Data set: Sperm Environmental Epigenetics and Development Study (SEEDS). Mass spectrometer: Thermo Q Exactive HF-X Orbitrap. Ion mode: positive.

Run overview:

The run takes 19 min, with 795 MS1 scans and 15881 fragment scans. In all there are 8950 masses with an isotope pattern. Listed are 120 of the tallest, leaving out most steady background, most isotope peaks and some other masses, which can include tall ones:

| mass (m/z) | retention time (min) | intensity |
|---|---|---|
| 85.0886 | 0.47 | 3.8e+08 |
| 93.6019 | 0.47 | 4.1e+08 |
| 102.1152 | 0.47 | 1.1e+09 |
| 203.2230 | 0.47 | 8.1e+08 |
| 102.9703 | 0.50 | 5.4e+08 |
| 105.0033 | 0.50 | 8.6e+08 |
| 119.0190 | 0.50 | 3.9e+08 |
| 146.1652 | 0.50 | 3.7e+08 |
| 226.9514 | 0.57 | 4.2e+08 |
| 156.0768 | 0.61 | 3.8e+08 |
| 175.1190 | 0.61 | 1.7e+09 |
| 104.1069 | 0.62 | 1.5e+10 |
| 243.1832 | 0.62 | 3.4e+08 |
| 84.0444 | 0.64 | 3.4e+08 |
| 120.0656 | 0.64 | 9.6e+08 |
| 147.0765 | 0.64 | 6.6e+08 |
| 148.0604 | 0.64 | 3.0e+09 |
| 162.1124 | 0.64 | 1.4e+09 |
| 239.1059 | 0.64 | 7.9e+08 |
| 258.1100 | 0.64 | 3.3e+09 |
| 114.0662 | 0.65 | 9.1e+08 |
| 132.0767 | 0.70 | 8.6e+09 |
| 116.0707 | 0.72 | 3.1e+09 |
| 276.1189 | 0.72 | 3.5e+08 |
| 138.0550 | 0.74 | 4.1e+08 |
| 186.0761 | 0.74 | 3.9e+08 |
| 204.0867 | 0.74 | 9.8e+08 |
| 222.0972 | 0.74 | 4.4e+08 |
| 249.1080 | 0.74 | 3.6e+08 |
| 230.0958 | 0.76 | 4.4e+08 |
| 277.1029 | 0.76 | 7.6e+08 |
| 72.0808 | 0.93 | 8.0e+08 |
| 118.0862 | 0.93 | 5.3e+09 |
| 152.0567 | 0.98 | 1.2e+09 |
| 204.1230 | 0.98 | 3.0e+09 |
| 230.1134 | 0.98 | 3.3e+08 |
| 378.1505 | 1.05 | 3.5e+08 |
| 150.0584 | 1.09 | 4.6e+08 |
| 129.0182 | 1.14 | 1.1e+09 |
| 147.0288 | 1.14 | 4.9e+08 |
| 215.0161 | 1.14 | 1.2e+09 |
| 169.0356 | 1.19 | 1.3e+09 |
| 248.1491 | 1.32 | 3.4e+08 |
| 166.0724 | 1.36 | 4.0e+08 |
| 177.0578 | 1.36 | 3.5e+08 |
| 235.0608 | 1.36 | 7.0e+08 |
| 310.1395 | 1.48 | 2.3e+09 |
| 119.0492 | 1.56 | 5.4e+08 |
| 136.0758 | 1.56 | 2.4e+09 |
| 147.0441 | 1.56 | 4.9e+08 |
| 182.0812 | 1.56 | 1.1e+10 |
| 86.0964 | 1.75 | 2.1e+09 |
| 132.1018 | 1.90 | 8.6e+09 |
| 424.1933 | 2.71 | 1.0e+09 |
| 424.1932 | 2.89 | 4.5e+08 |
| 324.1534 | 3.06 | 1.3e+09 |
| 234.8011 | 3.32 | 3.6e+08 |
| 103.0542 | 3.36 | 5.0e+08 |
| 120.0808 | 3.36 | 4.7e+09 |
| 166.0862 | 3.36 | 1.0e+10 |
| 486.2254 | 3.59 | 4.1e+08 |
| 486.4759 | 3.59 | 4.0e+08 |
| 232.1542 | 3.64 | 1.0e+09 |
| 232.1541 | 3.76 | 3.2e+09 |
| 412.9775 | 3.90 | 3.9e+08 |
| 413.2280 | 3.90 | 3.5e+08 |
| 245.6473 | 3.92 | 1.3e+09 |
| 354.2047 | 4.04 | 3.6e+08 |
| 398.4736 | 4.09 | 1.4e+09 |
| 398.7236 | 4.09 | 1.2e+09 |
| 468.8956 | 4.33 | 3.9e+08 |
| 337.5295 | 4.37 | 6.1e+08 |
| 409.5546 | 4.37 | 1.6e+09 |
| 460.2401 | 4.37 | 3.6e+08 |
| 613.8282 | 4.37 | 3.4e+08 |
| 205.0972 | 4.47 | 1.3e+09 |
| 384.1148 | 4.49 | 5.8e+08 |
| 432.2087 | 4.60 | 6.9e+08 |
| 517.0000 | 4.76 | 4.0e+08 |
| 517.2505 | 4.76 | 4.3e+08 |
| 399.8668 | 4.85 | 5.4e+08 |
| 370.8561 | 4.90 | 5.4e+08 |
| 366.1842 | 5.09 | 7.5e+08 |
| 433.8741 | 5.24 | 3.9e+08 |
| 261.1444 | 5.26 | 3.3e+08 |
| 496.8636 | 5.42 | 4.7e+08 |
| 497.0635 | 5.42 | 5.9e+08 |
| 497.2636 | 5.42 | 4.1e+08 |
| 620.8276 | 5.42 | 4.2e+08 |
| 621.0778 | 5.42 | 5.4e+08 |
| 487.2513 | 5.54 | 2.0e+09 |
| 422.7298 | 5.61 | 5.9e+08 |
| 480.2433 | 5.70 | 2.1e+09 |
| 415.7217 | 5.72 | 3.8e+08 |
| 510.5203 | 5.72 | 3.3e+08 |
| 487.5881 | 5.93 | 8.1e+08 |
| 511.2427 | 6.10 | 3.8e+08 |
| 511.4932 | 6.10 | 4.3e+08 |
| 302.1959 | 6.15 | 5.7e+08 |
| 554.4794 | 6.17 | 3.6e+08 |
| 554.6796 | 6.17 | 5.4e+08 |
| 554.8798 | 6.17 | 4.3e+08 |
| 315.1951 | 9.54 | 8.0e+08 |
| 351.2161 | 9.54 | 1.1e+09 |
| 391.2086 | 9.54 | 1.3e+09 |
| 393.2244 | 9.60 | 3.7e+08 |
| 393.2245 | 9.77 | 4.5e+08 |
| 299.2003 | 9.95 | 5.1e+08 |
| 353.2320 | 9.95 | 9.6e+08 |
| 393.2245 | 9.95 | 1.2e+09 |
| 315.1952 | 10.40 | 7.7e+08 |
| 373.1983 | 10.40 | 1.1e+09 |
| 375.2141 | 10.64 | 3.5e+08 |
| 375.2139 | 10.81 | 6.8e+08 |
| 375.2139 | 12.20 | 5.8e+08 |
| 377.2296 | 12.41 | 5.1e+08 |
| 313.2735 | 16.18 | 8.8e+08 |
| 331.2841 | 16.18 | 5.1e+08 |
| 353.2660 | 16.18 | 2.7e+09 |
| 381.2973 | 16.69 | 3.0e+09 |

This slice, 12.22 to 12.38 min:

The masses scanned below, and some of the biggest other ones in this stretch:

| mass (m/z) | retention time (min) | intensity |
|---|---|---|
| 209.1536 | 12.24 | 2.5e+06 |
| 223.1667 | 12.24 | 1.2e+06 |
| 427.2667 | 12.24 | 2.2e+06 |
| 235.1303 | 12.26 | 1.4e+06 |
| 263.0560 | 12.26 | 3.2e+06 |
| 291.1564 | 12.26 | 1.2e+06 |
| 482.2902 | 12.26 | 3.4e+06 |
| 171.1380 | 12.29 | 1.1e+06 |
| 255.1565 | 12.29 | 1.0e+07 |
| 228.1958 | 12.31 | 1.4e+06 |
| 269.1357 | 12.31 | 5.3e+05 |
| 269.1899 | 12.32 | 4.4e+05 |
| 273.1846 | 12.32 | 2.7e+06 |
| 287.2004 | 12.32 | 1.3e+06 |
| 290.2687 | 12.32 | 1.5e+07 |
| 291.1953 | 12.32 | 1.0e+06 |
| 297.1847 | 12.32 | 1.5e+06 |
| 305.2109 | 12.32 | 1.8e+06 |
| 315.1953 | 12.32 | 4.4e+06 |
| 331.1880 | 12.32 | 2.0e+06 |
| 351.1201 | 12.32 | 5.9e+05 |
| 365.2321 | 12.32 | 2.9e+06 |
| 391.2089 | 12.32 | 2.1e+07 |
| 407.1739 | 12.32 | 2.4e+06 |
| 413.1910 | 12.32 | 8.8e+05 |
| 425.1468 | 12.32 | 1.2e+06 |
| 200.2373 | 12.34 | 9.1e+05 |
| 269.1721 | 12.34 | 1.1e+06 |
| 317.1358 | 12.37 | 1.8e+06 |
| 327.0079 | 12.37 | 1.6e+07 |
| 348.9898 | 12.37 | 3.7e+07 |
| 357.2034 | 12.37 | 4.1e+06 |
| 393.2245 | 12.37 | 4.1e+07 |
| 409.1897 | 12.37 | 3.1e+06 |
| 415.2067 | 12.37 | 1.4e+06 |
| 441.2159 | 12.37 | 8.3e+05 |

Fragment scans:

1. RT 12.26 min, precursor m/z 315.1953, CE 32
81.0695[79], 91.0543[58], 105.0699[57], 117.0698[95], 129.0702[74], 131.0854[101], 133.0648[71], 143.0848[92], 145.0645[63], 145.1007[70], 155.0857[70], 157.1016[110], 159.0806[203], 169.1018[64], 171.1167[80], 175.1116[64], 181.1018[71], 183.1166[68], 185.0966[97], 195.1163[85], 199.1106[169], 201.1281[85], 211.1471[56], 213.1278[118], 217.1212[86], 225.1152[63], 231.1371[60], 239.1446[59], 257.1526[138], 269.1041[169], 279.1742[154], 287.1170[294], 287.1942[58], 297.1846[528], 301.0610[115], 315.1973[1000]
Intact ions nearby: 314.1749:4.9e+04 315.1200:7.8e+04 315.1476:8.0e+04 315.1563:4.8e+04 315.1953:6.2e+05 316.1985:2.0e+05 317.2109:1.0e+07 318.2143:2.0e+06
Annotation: The ion is C20H27O3+. Estimated probability 1.00.
Annotated peaks:
  315.1973 C20H27O3+ precursor
  297.1846 C20H25O2+ (loss of H2O)
  279.1742 C20H23O+ (loss of 2 H2O)
  231.1371 C15H19O2+ (loss of C5H8O)
  213.1278 C15H17O+
  201.1281 C14H17O+
  195.1163 C15H15+
  185.0966 C13H13O+
  183.1166 C14H15+
  181.1018 C14H13+
  175.1116 C12H15O+
  171.1167 C13H15+
  169.1018 C13H13+
  159.0806 C11H11O+
  157.1016 C12H13+
  155.0857 C12H11+
  145.1007 C11H13+
  145.0645 C10H9O+
  143.0848 C11H11+
  133.0648 C9H9O+
  131.0854 C10H11+
  129.0702 C10H9+
  117.0698 C9H9+
  105.0699 C8H9+
  91.0543 C7H7+
  81.0695 C6H9+

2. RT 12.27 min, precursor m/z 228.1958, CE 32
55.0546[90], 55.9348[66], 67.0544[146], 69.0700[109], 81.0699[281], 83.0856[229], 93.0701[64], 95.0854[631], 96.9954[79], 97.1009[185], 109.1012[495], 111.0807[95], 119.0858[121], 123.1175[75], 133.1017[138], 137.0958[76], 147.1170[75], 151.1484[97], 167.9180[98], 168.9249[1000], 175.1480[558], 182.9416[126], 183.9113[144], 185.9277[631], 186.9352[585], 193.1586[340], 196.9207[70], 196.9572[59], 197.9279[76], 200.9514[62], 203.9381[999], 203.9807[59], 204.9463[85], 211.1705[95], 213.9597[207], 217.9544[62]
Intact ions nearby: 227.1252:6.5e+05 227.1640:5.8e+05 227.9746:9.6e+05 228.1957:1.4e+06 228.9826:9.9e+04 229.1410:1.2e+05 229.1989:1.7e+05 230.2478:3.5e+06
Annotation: The ion is C13H26NO2+.

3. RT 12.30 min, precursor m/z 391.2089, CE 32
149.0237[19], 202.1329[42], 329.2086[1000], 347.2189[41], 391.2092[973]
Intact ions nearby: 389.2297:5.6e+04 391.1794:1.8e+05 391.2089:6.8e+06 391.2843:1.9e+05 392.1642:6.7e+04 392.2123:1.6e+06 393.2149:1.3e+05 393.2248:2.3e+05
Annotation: Likely formula C20H32O6 ([M+Na]+, ion C20H32NaO6+). Estimated probability 0.78.
Annotated peaks:
  391.2092 C20H32NaO6+ precursor
  347.2189 C19H32NaO4+ (loss of CO2)
  329.2086 C19H30NaO3+ (loss of CH2O3)

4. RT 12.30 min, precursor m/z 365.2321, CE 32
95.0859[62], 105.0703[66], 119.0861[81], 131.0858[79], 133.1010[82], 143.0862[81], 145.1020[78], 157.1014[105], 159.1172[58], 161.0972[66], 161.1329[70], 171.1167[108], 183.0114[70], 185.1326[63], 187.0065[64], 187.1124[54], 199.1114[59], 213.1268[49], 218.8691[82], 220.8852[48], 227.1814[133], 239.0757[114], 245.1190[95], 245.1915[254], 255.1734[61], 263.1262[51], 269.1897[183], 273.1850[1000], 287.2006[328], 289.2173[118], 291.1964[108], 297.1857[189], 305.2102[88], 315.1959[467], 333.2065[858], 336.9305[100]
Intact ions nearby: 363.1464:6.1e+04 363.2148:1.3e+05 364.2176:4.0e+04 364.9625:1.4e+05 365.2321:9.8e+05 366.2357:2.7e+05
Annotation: Likely formula C21H32O5 ([M+H]+, ion C21H33O5+). Estimated probability 0.82.
Annotated peaks:
  333.2065 C20H29O4+ (loss of CH4O)
  315.1959 C20H27O3+
  305.2102 C19H29O3+ (loss of C2H4O2)
  297.1857 C20H25O2+
  291.1964 C18H27O3+ (loss of C3H6O2)
  289.2173 C19H29O2+ (loss of C2H4O3)
  287.2006 C19H27O2+ (loss of C2H6O3)
  273.1850 C18H25O2+ (loss of C3H8O3)
  269.1897 C19H25O+
  199.1114 C14H15O+
  187.1124 C13H15O+
  185.1326 C14H17+
  171.1167 C13H15+
  161.1329 C12H17+
  161.0972 C11H13O+
  159.1172 C12H15+
  157.1014 C12H13+
  145.1020 C11H13+
  143.0862 C11H11+
  133.1010 C10H13+
  131.0858 C10H11+
  119.0861 C9H11+
  105.0703 C8H9+
  95.0859 C7H11+

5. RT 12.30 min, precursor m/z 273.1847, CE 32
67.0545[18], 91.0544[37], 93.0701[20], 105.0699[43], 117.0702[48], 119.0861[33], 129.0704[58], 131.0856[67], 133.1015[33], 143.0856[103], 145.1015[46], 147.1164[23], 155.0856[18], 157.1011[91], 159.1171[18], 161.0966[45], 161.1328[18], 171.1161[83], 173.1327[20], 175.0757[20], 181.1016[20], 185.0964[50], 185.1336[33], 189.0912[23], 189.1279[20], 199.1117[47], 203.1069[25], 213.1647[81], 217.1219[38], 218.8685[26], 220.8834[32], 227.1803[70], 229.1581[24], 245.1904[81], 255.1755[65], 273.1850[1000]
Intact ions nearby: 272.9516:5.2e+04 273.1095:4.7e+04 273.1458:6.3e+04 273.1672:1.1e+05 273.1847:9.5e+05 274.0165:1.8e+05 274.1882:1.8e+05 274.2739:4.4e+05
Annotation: Comes out with scan 4, whose fragments include this mass, so it may be a piece formed before the scan. From this scan alone: The ion is C18H25O2+. Estimated probability 0.99.
Annotated peaks:
  273.1850 C18H25O2+ precursor
  245.1904 C17H25O+ (loss of CO)
  229.1581 C16H21O+ (loss of C2H4O)
  227.1803 C17H23+ (loss of CH2O2)
  217.1219 C14H17O2+ (loss of C4H8)
  213.1647 C16H21+ (loss of C2H4O2)
  203.1069 C13H15O2+ (loss of C5H10)
  199.1117 C14H15O+ (loss of C4H10O)
  189.1279 C13H17O+ (loss of C5H8O)
  189.0912 C12H13O2+ (loss of C6H12)
  185.0964 C13H13O+ (loss of C5H12O)
  175.0757 C11H11O2+ (loss of C7H14)
  173.1327 C13H17+
  171.1161 C13H15+
  161.1328 C12H17+
  161.0966 C11H13O+
  159.1171 C12H15+
  157.1011 C12H13+
  155.0856 C12H11+
  147.1164 C11H15+
  145.1015 C11H13+
  143.0856 C11H11+
  133.1015 C10H13+
  131.0856 C10H11+
  129.0704 C10H9+
  119.0861 C9H11+
  117.0702 C9H9+
  105.0699 C8H9+
  93.0701 C7H9+
  91.0544 C7H7+
  67.0545 C5H7+

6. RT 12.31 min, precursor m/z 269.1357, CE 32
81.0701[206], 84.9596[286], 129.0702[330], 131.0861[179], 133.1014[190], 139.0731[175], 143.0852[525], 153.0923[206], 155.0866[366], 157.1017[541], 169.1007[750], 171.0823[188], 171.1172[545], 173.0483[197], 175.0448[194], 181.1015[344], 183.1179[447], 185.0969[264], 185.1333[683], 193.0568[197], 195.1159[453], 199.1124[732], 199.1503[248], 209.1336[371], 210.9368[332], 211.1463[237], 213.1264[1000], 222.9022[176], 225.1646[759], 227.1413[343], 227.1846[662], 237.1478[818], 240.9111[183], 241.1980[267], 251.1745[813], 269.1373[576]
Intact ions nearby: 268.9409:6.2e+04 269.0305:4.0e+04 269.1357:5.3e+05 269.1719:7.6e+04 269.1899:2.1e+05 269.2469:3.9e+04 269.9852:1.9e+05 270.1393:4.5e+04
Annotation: Tentative composition C12H22NaO5+. The call may need more than this one scan.

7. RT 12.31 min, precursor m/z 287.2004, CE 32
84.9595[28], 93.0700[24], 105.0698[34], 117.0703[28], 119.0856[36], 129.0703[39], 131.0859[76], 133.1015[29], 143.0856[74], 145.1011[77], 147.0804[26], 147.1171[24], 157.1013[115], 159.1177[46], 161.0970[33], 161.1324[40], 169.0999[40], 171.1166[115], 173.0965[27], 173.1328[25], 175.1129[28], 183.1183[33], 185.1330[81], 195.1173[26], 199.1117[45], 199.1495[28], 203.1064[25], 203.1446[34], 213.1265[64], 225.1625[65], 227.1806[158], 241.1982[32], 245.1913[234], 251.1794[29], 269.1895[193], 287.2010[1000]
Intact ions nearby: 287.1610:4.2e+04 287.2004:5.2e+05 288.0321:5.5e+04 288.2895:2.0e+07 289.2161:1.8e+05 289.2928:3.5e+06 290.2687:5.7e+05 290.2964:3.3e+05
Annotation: Elutes with scan 4, whose fragments include this mass, so it may be a piece formed before the scan. Without that clue: The ion is C19H27O2+. Estimated probability 1.00.
Annotated peaks:
  287.2010 C19H27O2+ precursor
  269.1895 C19H25O+ (loss of H2O)
  251.1794 C19H23+ (loss of 2 H2O)
  203.1064 C13H15O2+ (loss of C6H12)
  199.1117 C14H15O+ (loss of C5H12O)
  185.1330 C14H17+
  173.1328 C13H17+
  173.0965 C12H13O+
  171.1166 C13H15+
  161.1324 C12H17+
  161.0970 C11H13O+
  159.1177 C12H15+
  157.1013 C12H13+
  147.1171 C11H15+
  147.0804 C10H11O+
  145.1011 C11H13+
  143.0856 C11H11+
  133.1015 C10H13+
  131.0859 C10H11+
  129.0703 C10H9+
  119.0856 C9H11+
  117.0703 C9H9+
  105.0698 C8H9+
  93.0700 C7H9+

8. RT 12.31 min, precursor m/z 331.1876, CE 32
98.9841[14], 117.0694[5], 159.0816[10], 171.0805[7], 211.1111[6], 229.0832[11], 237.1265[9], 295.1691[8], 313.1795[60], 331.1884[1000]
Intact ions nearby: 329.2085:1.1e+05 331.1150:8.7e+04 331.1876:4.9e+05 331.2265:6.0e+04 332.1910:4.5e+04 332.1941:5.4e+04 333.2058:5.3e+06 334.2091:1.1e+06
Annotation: Tentative composition C18H28NaO4+. This scan alone may not settle the call.

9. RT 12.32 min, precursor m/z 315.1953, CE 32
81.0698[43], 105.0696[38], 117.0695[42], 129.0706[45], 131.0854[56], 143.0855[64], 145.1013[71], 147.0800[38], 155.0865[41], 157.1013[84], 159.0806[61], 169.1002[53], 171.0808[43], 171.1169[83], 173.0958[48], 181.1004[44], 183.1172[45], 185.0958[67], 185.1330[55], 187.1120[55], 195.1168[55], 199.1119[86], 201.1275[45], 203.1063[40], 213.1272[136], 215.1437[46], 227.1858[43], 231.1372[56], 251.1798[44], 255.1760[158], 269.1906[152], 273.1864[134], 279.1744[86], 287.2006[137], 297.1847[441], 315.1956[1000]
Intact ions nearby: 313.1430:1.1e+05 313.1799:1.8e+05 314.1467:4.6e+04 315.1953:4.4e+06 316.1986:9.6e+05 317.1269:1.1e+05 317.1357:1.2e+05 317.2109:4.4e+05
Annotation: The ion is C20H27O3+. Possibly formed in the source. Estimated probability 1.00.
Annotated peaks:
  315.1956 C20H27O3+ precursor
  297.1847 C20H25O2+ (loss of H2O)
  287.2006 C19H27O2+ (loss of CO)
  279.1744 C20H23O+ (loss of 2 H2O)
  269.1906 C19H25O+ (loss of CH2O2)
  251.1798 C19H23+ (loss of CH2O2 + H2O)
  231.1372 C15H19O2+ (loss of C5H8O)
  215.1437 C15H19O+
  213.1272 C15H17O+
  203.1063 C13H15O2+
  201.1275 C14H17O+
  199.1119 C14H15O+
  195.1168 C15H15+
  187.1120 C13H15O+
  185.1330 C14H17+
  185.0958 C13H13O+
  183.1172 C14H15+
  181.1004 C14H13+
  173.0958 C12H13O+
  171.1169 C13H15+
  171.0808 C12H11O+
  159.0806 C11H11O+
  157.1013 C12H13+
  155.0865 C12H11+
  147.0800 C10H11O+
  145.1013 C11H13+
  143.0855 C11H11+
  131.0854 C10H11+
  129.0706 C10H9+
  117.0695 C9H9+
  105.0696 C8H9+
  81.0698 C6H9+

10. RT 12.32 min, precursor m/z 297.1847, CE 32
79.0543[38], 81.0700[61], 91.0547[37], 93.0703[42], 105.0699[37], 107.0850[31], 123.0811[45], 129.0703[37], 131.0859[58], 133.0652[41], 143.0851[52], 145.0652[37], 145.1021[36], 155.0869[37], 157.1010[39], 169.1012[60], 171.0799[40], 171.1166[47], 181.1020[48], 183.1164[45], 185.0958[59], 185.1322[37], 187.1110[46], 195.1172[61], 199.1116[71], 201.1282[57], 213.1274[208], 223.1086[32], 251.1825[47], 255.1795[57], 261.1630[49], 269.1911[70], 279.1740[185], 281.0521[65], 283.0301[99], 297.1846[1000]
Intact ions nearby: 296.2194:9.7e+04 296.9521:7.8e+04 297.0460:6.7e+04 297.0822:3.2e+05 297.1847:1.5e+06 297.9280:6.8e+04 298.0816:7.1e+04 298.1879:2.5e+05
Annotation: Elutes with scan 4, whose fragments include this mass, so it may be a piece formed before the scan. Without that clue: The ion is C20H25O2+. Estimated probability 1.00.
Annotated peaks:
  297.1846 C20H25O2+ precursor
  279.1740 C20H23O+ (loss of H2O)
  269.1911 C19H25O+ (loss of CO)
  261.1630 C20H21+ (loss of 2 H2O)
  213.1274 C15H17O+ (loss of C5H8O)
  201.1282 C14H17O+ (loss of C6H8O)
  199.1116 C14H15O+ (loss of C6H10O)
  195.1172 C15H15+
  187.1110 C13H15O+
  185.1322 C14H17+
  185.0958 C13H13O+
  183.1164 C14H15+
  181.1020 C14H13+
  171.1166 C13H15+
  171.0799 C12H11O+
  169.1012 C13H13+
  157.1010 C12H13+
  145.1021 C11H13+
  145.0652 C10H9O+
  143.0851 C11H11+
  133.0652 C9H9O+
  131.0859 C10H11+
  129.0703 C10H9+
  123.0811 C8H11O+
  107.0850 C8H11+
  105.0699 C8H9+
  93.0703 C7H9+
  91.0547 C7H7+
  81.0700 C6H9+
  79.0543 C6H7+

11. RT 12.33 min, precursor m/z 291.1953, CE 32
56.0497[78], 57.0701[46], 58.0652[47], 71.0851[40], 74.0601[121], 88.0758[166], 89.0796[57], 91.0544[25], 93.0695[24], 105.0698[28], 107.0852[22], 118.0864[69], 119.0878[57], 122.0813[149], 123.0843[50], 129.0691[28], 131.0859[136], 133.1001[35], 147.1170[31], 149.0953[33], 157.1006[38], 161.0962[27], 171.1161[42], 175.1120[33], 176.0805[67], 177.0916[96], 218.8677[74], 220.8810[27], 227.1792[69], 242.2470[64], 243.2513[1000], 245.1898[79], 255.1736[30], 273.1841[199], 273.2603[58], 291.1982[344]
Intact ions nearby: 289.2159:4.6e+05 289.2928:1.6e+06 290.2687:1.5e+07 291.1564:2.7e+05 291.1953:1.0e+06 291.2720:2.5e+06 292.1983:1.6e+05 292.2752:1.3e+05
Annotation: Comes out with scan 4, whose fragments include this mass, so it may be a piece formed before the scan. Without that clue: Likely formula C18H26O3 ([M+H]+, ion C18H27O3+). The spectrum may be mixed.

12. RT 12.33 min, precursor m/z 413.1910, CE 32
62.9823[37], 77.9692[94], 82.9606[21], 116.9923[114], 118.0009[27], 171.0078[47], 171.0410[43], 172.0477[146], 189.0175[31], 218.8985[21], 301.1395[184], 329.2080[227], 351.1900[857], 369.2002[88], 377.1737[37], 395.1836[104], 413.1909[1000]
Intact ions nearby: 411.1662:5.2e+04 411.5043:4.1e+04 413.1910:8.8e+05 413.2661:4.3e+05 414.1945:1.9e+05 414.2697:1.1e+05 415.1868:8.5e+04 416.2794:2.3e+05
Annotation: Appears at about the same time as scan 3, and together they fit one molecule, C20H32O6, as [M+Na]+ there and [M+2Na-H]+ here. Going by this scan only: Not annotated.

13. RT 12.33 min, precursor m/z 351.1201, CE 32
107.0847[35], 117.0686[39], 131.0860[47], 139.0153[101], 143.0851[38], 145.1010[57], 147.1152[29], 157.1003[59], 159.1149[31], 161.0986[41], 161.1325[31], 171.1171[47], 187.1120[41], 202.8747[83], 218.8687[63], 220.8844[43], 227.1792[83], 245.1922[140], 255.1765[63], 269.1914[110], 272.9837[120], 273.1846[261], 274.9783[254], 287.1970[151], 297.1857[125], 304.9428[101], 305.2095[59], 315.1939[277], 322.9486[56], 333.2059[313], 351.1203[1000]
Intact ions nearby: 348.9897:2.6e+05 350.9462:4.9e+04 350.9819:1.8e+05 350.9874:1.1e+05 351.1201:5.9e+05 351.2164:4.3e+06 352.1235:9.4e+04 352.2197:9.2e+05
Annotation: Small ions: 171.1171 C13H15+, 161.1325 C12H17+, 145.1010 C11H13+, 143.0851 C11H11+, 131.0860 C10H11+. The spectrum may be mixed.

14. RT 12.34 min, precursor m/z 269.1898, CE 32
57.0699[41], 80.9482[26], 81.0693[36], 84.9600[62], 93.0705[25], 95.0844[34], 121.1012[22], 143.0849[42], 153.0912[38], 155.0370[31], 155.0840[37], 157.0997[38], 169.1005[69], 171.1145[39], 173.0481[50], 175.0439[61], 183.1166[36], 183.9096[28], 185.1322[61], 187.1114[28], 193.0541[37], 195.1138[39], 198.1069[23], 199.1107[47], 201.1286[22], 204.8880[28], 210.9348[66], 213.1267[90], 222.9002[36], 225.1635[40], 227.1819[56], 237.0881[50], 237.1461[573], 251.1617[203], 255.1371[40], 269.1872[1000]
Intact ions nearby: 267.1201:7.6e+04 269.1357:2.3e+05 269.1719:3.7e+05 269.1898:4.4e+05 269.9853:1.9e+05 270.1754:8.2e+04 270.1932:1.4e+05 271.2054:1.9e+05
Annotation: Appears at about the same time as scan 4, whose fragments include this mass, so it may be a piece formed before the scan. From this scan alone: Small ions: 57.0699 C4H9+. The spectrum may be mixed.

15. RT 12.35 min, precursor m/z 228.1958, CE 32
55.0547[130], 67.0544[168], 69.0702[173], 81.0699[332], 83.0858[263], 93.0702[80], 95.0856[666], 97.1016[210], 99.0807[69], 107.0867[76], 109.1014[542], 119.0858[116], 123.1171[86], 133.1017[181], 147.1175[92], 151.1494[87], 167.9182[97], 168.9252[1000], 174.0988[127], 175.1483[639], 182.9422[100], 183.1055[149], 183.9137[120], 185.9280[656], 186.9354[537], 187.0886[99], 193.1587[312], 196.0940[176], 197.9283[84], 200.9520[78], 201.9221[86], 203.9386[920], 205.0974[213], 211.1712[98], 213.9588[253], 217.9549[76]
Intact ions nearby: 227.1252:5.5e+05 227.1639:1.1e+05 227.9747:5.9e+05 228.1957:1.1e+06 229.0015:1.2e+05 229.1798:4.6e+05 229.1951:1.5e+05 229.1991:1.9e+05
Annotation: The ion is C13H26NO2+.

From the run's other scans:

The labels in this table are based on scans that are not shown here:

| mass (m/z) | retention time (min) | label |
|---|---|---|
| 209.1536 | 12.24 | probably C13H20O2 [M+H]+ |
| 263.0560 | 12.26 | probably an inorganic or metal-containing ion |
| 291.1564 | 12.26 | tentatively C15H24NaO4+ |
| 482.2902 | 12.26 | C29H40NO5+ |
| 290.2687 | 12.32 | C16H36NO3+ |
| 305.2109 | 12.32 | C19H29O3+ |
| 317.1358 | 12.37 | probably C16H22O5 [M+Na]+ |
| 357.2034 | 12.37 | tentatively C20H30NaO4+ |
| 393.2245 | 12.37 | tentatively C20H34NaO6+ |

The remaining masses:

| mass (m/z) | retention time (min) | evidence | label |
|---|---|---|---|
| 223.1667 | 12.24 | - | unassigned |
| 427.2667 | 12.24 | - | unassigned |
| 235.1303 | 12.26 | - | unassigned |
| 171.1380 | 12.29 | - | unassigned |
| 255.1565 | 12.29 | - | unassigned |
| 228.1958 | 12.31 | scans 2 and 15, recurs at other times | probably C13H26NO2+ (perhaps background, or a peak's tail) |
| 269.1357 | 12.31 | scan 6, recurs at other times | tentatively C12H22NaO5+ (perhaps background, or a peak's tail) |
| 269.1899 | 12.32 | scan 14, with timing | probably an in-source fragment of the molecule that gives 365.2321 (C21H32O5) |
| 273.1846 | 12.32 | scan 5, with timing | C18H25O2+, probably an in-source fragment of the molecule that gives 365.2321 (C21H32O5) |
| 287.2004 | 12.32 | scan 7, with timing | C19H27O2+, probably an in-source fragment of the molecule that gives 365.2321 (C21H32O5) |
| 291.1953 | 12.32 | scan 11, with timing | C18H27O3+, probably an in-source fragment of the molecule that gives 365.2321 (C21H32O5) |
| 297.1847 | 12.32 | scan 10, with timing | C20H25O2+, probably an in-source fragment of the molecule that gives 365.2321 (C21H32O5) |
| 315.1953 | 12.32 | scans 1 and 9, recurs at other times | C20H27O3+ (perhaps background, or a peak's tail) |
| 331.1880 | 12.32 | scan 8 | tentatively C18H28NaO4+ |
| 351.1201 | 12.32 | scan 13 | unassigned |
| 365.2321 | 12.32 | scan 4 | probably C21H32O5 [M+H]+ |
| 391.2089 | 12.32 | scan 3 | probably C20H32O6 [M+Na]+ |
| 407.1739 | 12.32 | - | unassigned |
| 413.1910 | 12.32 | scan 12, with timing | probably [M+2Na-H]+ of the molecule that gives 391.2089 (C20H32O6) |
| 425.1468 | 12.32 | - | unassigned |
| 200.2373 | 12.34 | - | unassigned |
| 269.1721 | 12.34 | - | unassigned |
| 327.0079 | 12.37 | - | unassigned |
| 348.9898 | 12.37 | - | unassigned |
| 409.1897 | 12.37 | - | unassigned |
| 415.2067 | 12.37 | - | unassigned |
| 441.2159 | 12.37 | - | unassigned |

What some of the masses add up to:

- At 12.32 min, 2 masses probably come from one molecule, C20H32O6: 391.2089 [M+Na]+ and 413.1910 [M+2Na-H]+.
- At 12.32 min, 6 masses probably come from one molecule, C21H32O5: 365.2321 [M+H]+, 269.1899 fragment, 273.1846 fragment, 287.2004 fragment, 291.1953 fragment and 297.1847 fragment.